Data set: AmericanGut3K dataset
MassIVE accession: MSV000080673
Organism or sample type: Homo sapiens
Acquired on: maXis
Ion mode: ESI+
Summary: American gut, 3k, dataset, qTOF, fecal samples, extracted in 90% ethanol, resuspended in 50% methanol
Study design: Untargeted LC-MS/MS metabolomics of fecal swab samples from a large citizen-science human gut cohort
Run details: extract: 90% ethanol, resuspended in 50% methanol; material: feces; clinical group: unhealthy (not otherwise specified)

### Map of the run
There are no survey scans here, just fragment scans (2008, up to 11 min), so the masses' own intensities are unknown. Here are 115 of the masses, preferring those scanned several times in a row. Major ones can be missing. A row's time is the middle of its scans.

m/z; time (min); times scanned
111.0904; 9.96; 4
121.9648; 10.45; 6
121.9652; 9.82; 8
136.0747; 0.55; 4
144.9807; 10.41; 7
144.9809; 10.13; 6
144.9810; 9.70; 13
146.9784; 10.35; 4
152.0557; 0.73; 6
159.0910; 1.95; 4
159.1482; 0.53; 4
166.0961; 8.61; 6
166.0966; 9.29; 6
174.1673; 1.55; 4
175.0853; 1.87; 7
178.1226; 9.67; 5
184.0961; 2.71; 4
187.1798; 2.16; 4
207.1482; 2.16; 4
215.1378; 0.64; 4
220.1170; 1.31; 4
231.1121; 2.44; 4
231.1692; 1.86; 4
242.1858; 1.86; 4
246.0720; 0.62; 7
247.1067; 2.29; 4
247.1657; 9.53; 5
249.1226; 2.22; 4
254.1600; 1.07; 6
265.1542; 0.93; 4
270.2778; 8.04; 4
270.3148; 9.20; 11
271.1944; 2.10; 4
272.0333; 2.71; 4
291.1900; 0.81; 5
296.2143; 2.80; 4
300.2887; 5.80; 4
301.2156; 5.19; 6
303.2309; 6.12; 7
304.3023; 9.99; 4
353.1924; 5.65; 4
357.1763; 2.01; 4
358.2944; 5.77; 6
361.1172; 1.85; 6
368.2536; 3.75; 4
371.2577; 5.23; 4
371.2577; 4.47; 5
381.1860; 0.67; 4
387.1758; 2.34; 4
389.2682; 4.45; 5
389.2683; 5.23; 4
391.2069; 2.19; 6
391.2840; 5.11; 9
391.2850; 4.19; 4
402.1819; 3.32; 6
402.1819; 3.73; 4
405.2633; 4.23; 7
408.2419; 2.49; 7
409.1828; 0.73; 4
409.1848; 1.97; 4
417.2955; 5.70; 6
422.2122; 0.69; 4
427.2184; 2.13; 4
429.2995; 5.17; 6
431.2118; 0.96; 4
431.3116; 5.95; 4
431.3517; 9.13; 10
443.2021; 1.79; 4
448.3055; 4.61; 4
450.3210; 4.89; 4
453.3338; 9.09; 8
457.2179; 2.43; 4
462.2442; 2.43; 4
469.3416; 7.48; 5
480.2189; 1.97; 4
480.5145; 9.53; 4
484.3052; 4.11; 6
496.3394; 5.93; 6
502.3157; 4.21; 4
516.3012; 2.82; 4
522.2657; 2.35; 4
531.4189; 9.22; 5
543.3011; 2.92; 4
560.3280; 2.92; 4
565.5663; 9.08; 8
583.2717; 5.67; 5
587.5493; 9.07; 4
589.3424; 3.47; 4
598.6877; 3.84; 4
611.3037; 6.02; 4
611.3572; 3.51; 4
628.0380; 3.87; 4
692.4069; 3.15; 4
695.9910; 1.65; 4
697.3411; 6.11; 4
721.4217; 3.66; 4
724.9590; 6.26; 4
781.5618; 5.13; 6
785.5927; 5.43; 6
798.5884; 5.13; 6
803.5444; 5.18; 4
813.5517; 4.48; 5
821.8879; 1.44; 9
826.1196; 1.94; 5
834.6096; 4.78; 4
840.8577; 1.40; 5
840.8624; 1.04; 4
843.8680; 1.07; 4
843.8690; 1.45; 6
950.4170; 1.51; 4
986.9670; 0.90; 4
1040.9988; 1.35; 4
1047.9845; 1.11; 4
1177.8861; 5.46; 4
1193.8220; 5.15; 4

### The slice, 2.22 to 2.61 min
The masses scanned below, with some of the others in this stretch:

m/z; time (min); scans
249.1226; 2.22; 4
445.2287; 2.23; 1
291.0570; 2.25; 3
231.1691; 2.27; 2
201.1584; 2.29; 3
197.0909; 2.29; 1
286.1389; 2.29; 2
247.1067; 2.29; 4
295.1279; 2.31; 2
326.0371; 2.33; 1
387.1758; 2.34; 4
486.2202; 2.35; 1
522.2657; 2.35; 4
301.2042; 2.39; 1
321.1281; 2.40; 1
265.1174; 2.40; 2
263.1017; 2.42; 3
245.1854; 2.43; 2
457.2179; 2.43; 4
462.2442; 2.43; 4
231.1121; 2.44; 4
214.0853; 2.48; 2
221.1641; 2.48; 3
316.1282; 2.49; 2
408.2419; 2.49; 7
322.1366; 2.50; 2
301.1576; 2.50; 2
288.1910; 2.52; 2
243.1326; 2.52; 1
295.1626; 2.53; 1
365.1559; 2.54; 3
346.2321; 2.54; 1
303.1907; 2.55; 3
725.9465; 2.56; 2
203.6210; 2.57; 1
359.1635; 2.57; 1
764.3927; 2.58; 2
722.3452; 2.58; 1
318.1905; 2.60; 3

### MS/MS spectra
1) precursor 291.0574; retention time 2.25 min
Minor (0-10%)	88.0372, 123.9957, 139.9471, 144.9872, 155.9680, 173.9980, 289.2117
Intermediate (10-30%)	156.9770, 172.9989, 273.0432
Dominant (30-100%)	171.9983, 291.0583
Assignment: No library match. Candidate ion formulas, none certain: C9H15N4O3S2+ 0.15. By mass alone: 88.0372 C3H6NO2+.

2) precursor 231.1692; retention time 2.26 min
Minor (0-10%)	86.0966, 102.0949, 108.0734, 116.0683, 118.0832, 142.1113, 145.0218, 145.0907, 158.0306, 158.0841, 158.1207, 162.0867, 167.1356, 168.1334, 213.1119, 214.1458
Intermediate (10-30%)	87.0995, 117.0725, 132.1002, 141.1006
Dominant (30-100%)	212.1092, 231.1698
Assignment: Ion formula C11H23N2O3+; adduct and structure open. A better scan would help confirm this.

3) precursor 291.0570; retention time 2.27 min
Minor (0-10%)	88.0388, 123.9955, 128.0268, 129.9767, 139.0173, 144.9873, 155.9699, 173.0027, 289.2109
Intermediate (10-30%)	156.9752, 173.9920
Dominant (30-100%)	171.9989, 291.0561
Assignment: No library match. Candidate ion formulas, none certain: C9H15N4O3S2+ 0.14. By mass alone: 88.0388 C3H6NO2+.

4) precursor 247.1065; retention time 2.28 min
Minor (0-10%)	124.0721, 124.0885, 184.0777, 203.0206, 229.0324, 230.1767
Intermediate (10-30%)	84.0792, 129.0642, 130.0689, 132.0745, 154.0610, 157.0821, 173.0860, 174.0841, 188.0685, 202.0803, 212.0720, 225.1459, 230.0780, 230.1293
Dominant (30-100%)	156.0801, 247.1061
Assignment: Likely formula C13H14N2O3 ([M+H]+, ion C13H15N2O3+).
Peaks:
m/z 247.1061 precursor
m/z 230.0780 C13H12NO3+
m/z 188.0685 C11H10NO2+
m/z 156.0801 C11H10N+
m/z 129.0642 C5H9N2O2+
m/z 84.0792 C5H10N+

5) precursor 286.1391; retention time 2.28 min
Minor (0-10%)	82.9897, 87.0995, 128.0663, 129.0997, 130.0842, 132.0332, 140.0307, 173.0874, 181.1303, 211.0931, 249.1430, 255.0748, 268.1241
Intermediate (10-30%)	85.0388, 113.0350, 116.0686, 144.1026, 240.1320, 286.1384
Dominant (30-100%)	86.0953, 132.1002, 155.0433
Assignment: Likely formula C12H19N3O5 ([M+H]+, ion C12H20N3O5+). Likely class: Carboxylic acids and derivatives.
Peaks:
m/z 286.1384 precursor
m/z 240.1320 C11H18N3O3+
m/z 155.0433 C6H7N2O3+
m/z 144.1026 C7H14NO2+
m/z 132.1002 C6H14NO2+
m/z 130.0842 C6H12NO2+
m/z 129.0997 C6H13N2O+
m/z 116.0686 C5H10NO2+
m/z 113.0350 C4H5N2O2+
m/z 86.0953 C5H12N+
m/z 85.0388 C3H5N2O+
Structure candidates for C12H19N3O5 [M+H]+, most likely first:
CC(C)CC(NC(=O)CCC1NC(=O)NC1=O)C(=O)O 25%
not listed 75%

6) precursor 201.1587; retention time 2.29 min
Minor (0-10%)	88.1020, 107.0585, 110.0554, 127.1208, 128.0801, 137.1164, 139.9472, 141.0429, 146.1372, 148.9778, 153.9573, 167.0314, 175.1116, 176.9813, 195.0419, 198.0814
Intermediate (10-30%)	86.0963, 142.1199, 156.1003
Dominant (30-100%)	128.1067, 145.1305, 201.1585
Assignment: Likely formula C10H20N2O2 ([M+H]+, ion C10H21N2O2+).

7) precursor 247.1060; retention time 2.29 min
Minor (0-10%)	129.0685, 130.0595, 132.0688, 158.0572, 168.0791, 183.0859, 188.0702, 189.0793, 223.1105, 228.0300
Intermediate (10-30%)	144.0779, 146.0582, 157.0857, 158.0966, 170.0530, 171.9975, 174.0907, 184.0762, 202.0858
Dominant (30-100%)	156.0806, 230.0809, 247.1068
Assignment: Likely formula C13H14N2O3 ([M+H]+, ion C13H15N2O3+).
Peaks:
m/z 247.1068 precursor
m/z 230.0809 C13H12NO3+
m/z 202.0858 C12H12NO2+
m/z 188.0702 C11H10NO2+
m/z 184.0762 C12H10NO+
m/z 174.0907 C11H12NO+
m/z 168.0791 C12H10N+
m/z 158.0966 C11H12N+
m/z 156.0806 C11H10N+
m/z 146.0582 C9H8NO+
m/z 129.0685 C10H9+
Structure candidates for C13H14N2O3 [M+H]+, most likely first:
O=C(O)C1Cc2c([nH]c3ccccc23)C(CO)N1 43%
2-amino-5-(1H-indol-3-yl)-4-oxopentanoic acid, NC(CC(=O)Cc1c[nH]c2ccccc12)C(=O)O 4%
not listed 53%

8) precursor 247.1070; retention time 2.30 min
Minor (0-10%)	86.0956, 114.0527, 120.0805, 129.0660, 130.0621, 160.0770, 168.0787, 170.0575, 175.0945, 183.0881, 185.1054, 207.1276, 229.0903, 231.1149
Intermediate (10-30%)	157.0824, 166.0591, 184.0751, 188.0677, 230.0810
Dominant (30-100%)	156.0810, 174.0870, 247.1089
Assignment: Likely formula C13H14N2O3 ([M+H]+, ion C13H15N2O3+).
Peaks:
m/z 247.1089 precursor
m/z 230.0810 C13H12NO3+
m/z 188.0677 C11H10NO2+
m/z 185.1054 C12H13N2+
m/z 184.0751 C12H10NO+
m/z 170.0575 C11H8NO+
m/z 168.0787 C12H10N+
m/z 156.0810 C11H10N+
m/z 129.0660 C5H9N2O2+
m/z 120.0805 C8H10N+
m/z 114.0527 C5H8NO2+
Structure candidates for C13H14N2O3 [M+H]+, most likely first:
O=C(O)C1Cc2c([nH]c3ccccc23)C(CO)N1 43%
2-amino-5-(1H-indol-3-yl)-4-oxopentanoic acid, NC(CC(=O)Cc1c[nH]c2ccccc12)C(=O)O 4%
not listed 53%

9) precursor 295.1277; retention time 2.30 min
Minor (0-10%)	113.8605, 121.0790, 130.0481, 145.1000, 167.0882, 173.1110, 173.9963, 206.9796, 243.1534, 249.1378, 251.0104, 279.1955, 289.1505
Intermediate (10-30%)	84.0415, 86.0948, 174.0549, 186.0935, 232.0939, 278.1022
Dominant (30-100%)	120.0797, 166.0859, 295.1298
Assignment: C14H18N2O5, [M+H]+: Glutamylphenylalanine or an isomer (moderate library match). NC(CCC(=O)NC(Cc1ccccc1)C(=O)O)C(=O)O.
Peaks:
m/z 295.1298 precursor
m/z 278.1022 C14H16NO5+
m/z 232.0939 C13H14NO3+
m/z 166.0859 C9H12NO2+
m/z 130.0481 C5H8NO3+
m/z 120.0797 C8H10N+

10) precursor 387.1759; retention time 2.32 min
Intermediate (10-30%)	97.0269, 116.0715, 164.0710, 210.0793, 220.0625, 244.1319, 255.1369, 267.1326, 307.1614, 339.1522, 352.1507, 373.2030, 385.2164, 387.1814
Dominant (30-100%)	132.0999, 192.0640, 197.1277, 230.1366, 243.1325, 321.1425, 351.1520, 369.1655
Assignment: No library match. Candidate ion formulas, none certain: C17H27N2O8+ 0.68. The first would be C17H26N2O8 as [M+H]+. Under C17H27N2O8+: assigned ions: 369.1655 C17H25N2O7+, 351.1520 C17H23N2O6+, 339.1522 C16H23N2O6+, 321.1425 C16H21N2O5+, 307.1614 C16H23N2O4+, 267.1326 C13H19N2O4+, 244.1319 C15H18NO2+, 243.1325 C11H19N2O4+, 230.1366 C11H20NO4+, 197.1277 C10H17N2O2+, 192.0640 C10H10NO3+, 164.0710 C9H10NO2+, 132.0999 C6H14NO2+, 116.0715 C5H10NO2+, 97.0269 C5H5O2+. Mass differences fit H2O to 369.1655, 2 H2O to 351.1520.

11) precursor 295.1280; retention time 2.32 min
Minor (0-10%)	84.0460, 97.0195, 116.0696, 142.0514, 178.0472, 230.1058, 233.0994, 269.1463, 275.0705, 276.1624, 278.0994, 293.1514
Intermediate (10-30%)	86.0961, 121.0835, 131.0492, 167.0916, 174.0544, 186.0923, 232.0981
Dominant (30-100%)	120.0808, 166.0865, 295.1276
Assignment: Tentatively Glutamylphenylalanine, NC(CCC(=O)NC(Cc1ccccc1)C(=O)O)C(=O)O (C14H18N2O5, [M+H]+). Likely class: Carboxylic acids and derivatives.
Peaks:
m/z 295.1276 precursor
m/z 278.0994 C14H16NO5+
m/z 178.0472 C9H8NO3+
m/z 174.0544 C10H8NO2+
m/z 166.0865 C9H12NO2+
m/z 131.0492 C9H7O+
m/z 120.0808 C8H10N+
m/z 116.0696 C5H10NO2+
m/z 86.0961 C5H12N+
Structure candidates for C14H18N2O5 [M+H]+, most likely first:
Glutamylphenylalanine, NC(CCC(=O)NC(Cc1ccccc1)C(=O)O)C(=O)O 56%
not listed 44%

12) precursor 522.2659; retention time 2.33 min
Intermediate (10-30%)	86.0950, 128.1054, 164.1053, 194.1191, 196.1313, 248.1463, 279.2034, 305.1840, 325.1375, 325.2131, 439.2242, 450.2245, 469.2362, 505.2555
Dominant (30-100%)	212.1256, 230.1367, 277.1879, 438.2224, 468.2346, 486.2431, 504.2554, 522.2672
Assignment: Ion formula probably C22H40N3O11+.
Peaks:
m/z 522.2672 precursor
m/z 504.2554 C22H38N3O10+
m/z 486.2431 C22H36N3O9+
m/z 468.2346 C22H34N3O8+
m/z 450.2245 C22H32N3O7+
m/z 438.2224 C21H32N3O7+
m/z 279.2034 C16H27N2O2+
m/z 277.1879 C16H25N2O2+
m/z 248.1463 C11H22NO5+
m/z 230.1367 C11H20NO4+
m/z 212.1256 C11H18NO3+
m/z 196.1313 C11H18NO2+
m/z 164.1053 C10H14NO+
m/z 128.1054 C7H14NO+
m/z 86.0950 C5H12N+

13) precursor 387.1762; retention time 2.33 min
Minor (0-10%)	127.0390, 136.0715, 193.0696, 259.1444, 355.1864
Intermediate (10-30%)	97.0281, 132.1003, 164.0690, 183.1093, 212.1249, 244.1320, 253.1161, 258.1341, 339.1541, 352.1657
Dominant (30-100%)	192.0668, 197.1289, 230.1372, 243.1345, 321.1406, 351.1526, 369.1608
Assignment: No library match. Candidate ion formulas, none certain: C17H27N2O8+ 0.64. Under C17H27N2O8+: assigned product ions: 369.1608 C17H25N2O7+, 351.1526 C17H23N2O6+, 339.1541 C16H23N2O6+, 321.1406 C16H21N2O5+, 259.1444 C15H19N2O2+, 253.1161 C12H17N2O4+, 244.1320 C15H18NO2+, 230.1372 C11H20NO4+, 212.1249 C11H18NO3+, 197.1289 C10H17N2O2+, 164.0690 C9H10NO2+, 132.1003 C6H14NO2+, 127.0390 C6H7O3+, 97.0281 C5H5O2+. Mass differences fit 2 H2O to 351.1526, C5H7NO3 to 258.1341.

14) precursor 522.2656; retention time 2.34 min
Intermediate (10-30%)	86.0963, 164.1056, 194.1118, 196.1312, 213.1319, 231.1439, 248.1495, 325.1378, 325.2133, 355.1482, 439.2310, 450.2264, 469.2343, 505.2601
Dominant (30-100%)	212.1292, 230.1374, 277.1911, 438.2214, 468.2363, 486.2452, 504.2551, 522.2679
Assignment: Ion formula probably C22H40N3O11+.
Peaks:
m/z 522.2679 precursor
m/z 504.2551 C22H38N3O10+
m/z 486.2452 C22H36N3O9+
m/z 469.2343 C19H37N2O11+
m/z 468.2363 C20H38NO11+
m/z 450.2264 C20H36NO10+
m/z 438.2214 C21H32N3O7+
m/z 248.1495 C11H22NO5+
m/z 230.1374 C11H20NO4+
m/z 196.1312 C11H18NO2+
m/z 194.1118 C6H16N3O4+
m/z 164.1056 C10H14NO+
m/z 86.0963 C5H12N+

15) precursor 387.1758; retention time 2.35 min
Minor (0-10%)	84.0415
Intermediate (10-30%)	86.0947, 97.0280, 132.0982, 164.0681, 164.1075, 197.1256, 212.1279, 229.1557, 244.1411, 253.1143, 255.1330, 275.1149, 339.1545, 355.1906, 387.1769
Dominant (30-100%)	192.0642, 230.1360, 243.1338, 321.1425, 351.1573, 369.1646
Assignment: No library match. No formula scored well. Mass differences fit H2O to 369.1646, C5H8O4 to 255.1330. By mass alone: 86.0947 C5H12N+.

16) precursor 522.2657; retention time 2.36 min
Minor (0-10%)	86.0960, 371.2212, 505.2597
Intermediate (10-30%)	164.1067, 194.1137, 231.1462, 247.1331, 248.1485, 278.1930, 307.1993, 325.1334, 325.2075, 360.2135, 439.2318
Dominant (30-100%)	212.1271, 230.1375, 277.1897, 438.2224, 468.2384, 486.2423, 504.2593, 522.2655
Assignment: Ion formula probably C22H40N3O11+.
Peaks:
m/z 522.2655 precursor
m/z 486.2423 C22H36N3O9+
m/z 468.2384 C20H38NO11+
m/z 438.2224 C21H32N3O7+
m/z 371.2212 C16H35O9+
m/z 307.1993 C17H27N2O3+
m/z 277.1897 C16H25N2O2+
m/z 248.1485 C11H22NO5+
m/z 247.1331 C15H19O3+
m/z 231.1462 C14H19N2O+
m/z 230.1375 C11H20NO4+
m/z 212.1271 C11H18NO3+
m/z 164.1067 C10H14NO+
m/z 86.0960 C5H12N+

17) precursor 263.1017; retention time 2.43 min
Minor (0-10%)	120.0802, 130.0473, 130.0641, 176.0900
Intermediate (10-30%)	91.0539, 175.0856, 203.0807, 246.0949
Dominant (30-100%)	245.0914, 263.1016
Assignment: Ion formula C13H15N2O4+; adduct and structure open. Likely class: Carboxylic acids and derivatives.
Peaks:
m/z 263.1016 precursor
m/z 245.0914 C13H13N2O3+
m/z 203.0807 C11H11N2O2+
m/z 175.0856 C10H11N2O+
m/z 130.0641 C9H8N+
m/z 130.0473 C5H8NO3+
m/z 120.0802 C8H10N+
m/z 91.0539 C7H7+

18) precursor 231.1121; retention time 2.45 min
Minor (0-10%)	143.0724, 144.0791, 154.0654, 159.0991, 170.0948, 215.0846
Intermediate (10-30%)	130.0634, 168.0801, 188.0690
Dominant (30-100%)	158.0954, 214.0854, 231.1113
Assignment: Neutral formula C13H14N2O2 ([M+H]+); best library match Tetrahydroharman-3-carboxylic acid, SMILES CC1NC(C(=O)O)Cc2c1[nH]c1ccccc21. Class: Alkaloids and derivatives / Harmala alkaloids.
Peaks:
m/z 231.1113 precursor
m/z 214.0854 C13H12NO2+
m/z 188.0690 C11H10NO2+
m/z 170.0948 C12H12N+
m/z 168.0801 C12H10N+
m/z 158.0954 C11H12N+
m/z 154.0654 C11H8N+
m/z 144.0791 C10H10N+
m/z 130.0634 C9H8N+ indolylmethyl (quinolinium)

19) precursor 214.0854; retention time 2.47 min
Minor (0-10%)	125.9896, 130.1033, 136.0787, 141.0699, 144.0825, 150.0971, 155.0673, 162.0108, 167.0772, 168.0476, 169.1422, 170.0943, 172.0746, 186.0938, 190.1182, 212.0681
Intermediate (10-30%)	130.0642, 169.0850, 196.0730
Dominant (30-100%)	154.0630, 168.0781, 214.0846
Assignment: Appears at about the same time as scan 18, and the two masses fit one molecule, C13H14N2O2, as [M+H]+ there and [M+H-NH3]+ here. So this ion is probably C13H12NO2+.
Peaks:
m/z 214.0846 precursor
m/z 196.0730 C13H10NO+
m/z 172.0746 C11H10NO+
m/z 170.0943 C12H12N+
m/z 168.0781 C12H10N+
m/z 154.0630 C11H8N+
m/z 141.0699 C11H9+
m/z 130.0642 C9H8N+
Structure candidates for C13H11NO2 [M+H]+, most likely first:
5-(1H-indol-3-yl)penta-2,4-dienoic acid, O=C(O)C=CC=Cc1c[nH]c2ccccc12 7%
2-(3H-pyrrolo[1,2-a]indol-3-yl)acetic acid, O=C(O)CC1C=Cn2c1cc1ccccc12 5%
not listed 88%

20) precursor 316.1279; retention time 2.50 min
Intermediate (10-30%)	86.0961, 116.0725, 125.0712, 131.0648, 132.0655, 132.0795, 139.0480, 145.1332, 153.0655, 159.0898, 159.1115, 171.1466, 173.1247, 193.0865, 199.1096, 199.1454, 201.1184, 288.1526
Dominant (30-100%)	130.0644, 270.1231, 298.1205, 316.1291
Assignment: Ion formula probably C16H18N3O4+.
Peaks:
m/z 316.1291 precursor
m/z 270.1231 C15H16N3O2+
m/z 199.1096 C14H15O+
m/z 193.0865 C11H13O3+
m/z 159.0898 C10H11N2+
m/z 153.0655 C7H9N2O2+
m/z 139.0480 C6H7N2O2+
m/z 132.0795 C9H10N+
m/z 132.0655 C5H10NO3+
m/z 130.0644 C9H8N+
m/z 125.0712 C6H9N2O+
m/z 86.0961 C5H12N+
Structure candidates for C16H17N3O4 [M+H]+, most likely first:
PyroGlu-Trp, O=C1CCC(C(=O)NC(Cc2c[nH]c3ccccc23)C(=O)O)N1 14%
not listed 86%

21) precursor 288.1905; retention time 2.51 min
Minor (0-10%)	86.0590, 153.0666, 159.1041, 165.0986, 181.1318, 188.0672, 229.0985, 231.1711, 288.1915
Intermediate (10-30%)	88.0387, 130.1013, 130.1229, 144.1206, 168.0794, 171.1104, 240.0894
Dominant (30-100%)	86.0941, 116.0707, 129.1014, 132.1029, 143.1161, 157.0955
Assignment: Likely formula C13H25N3O4 ([M+H]+, ion C13H26N3O4+).
Peaks:
m/z 288.1915 precursor
m/z 231.1711 C11H23N2O3+
m/z 188.0672 C6H10N3O4+
m/z 181.1318 C10H17N2O+
m/z 171.1104 C8H15N2O2+
m/z 157.0955 C7H13N2O2+
m/z 143.1161 C7H15N2O+
m/z 130.1229 C7H16NO+
m/z 129.1014 C6H13N2O+
m/z 116.0707 C5H10NO2+
m/z 88.0387 C3H6NO2+
m/z 86.0590 C4H8NO+
Structure candidates for C13H25N3O4 [M+H]+, most likely first:
Gly-Val-Leu, CC(C)CC(NC(=O)C(NC(=O)CN)C(C)C)C(=O)O 16%
Gly-Leu-Val, CC(C)CC(NC(=O)CN)C(=O)NC(C(=O)O)C(C)C 11%
Gly-Val-Ile, CCC(C)C(NC(=O)C(NC(=O)CN)C(C)C)C(=O)O 9%
Gly-Ile-Val, CCC(C)C(NC(=O)CN)C(=O)NC(C(=O)O)C(C)C 7%
not listed 57%

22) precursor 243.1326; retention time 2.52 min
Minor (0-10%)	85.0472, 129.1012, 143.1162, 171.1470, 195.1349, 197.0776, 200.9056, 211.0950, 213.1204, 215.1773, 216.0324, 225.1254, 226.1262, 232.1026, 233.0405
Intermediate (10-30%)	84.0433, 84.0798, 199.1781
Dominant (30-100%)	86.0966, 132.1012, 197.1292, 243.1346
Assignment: Ion formula C11H19N2O4+; adduct and structure open. Likely class: Carboxylic acids and derivatives.
Peaks:
m/z 243.1346 precursor
m/z 213.1204 C10H17N2O3+
m/z 197.1292 C10H17N2O2+
m/z 197.0776 C10H13O4+
m/z 171.1470 C9H19N2O+
m/z 143.1162 C7H15N2O+
m/z 132.1012 C6H14NO2+
m/z 129.1012 C6H13N2O+
m/z 86.0966 C5H12N+
m/z 84.0798 C5H10N+
m/z 84.0433 C4H6NO+
Structure candidates, most likely first:
Pyroglutamylleucine, CC(C)CC(NC(=O)C1CCC(=O)N1)C(=O)O as [M+H]+ 22%
CC(C)CC1NC(=O)C(CCC(=O)O)NC1=O as [M+H]+ 11%
Glu-Leu, CC(C)CC(NC(=O)C(N)CCC(=O)O)C(=O)O as [M+H-H2O]+ 6%
PyroglutamylIsoleucine, CCC(C)C(NC(=O)C1CCC(=O)N1)C(=O)O as [M+H]+ 4%
not listed 57%

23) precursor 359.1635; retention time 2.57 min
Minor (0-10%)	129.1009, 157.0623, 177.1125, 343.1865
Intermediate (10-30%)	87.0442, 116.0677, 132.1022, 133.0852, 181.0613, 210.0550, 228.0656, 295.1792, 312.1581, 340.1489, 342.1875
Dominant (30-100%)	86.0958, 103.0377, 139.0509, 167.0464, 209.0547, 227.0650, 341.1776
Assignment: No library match. No formula scored well. By mass alone: 103.0377 C4H7O3+, 87.0442 C4H7O2+, 86.0958 C5H12N+. Commonly read as 86.0958 (leucine or isoleucine immonium), though other structures fit.

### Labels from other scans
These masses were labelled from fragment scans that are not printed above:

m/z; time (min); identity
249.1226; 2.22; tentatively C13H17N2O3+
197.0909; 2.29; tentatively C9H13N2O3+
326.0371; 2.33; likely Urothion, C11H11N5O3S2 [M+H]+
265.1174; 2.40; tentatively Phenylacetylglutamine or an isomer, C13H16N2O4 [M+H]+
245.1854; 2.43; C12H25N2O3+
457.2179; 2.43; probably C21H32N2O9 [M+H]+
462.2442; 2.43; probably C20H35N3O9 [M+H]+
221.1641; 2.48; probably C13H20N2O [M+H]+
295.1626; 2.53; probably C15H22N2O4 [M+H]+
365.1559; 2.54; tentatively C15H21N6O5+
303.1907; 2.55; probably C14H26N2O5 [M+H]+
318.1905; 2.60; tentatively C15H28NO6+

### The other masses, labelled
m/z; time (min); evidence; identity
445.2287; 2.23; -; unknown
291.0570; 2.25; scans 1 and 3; unknown
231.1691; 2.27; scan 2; probably C11H23N2O3+
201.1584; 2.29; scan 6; probably C10H20N2O2 [M+H]+
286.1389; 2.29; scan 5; probably C12H19N3O5 [M+H]+
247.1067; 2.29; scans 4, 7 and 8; probably C13H14N2O3 [M+H]+
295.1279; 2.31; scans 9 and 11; tentatively Glutamylphenylalanine or an isomer, C14H18N2O5 [M+H]+
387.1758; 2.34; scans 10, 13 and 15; unknown
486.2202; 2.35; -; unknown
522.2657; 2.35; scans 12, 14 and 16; tentatively C22H40N3O11+
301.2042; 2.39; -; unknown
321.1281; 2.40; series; probably a PEG-type polymer or detergent, one of a series 44.026 Da apart in neutral mass
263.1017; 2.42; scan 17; C13H15N2O4+
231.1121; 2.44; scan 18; putatively Tetrahydroharman-3-carboxylic acid, C13H14N2O2 [M+H]+
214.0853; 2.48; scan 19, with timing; probably [M+H-NH3]+ of the molecule that gives 231.1121 (putatively Tetrahydroharman-3-carboxylic acid)
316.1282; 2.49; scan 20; tentatively C16H18N3O4+
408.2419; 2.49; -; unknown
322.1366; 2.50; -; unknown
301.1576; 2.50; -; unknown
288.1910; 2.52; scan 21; probably C13H25N3O4 [M+H]+
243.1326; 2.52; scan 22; C11H19N2O4+
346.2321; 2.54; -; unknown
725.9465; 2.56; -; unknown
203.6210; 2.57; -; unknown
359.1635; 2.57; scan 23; unknown
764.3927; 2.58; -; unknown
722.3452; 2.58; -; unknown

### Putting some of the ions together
- At 2.44 min, 2 masses probably come from one molecule, putatively Tetrahydroharman-3-carboxylic acid (C13H14N2O2): 231.1121 [M+H]+ and 214.0853 [M+H-NH3]+.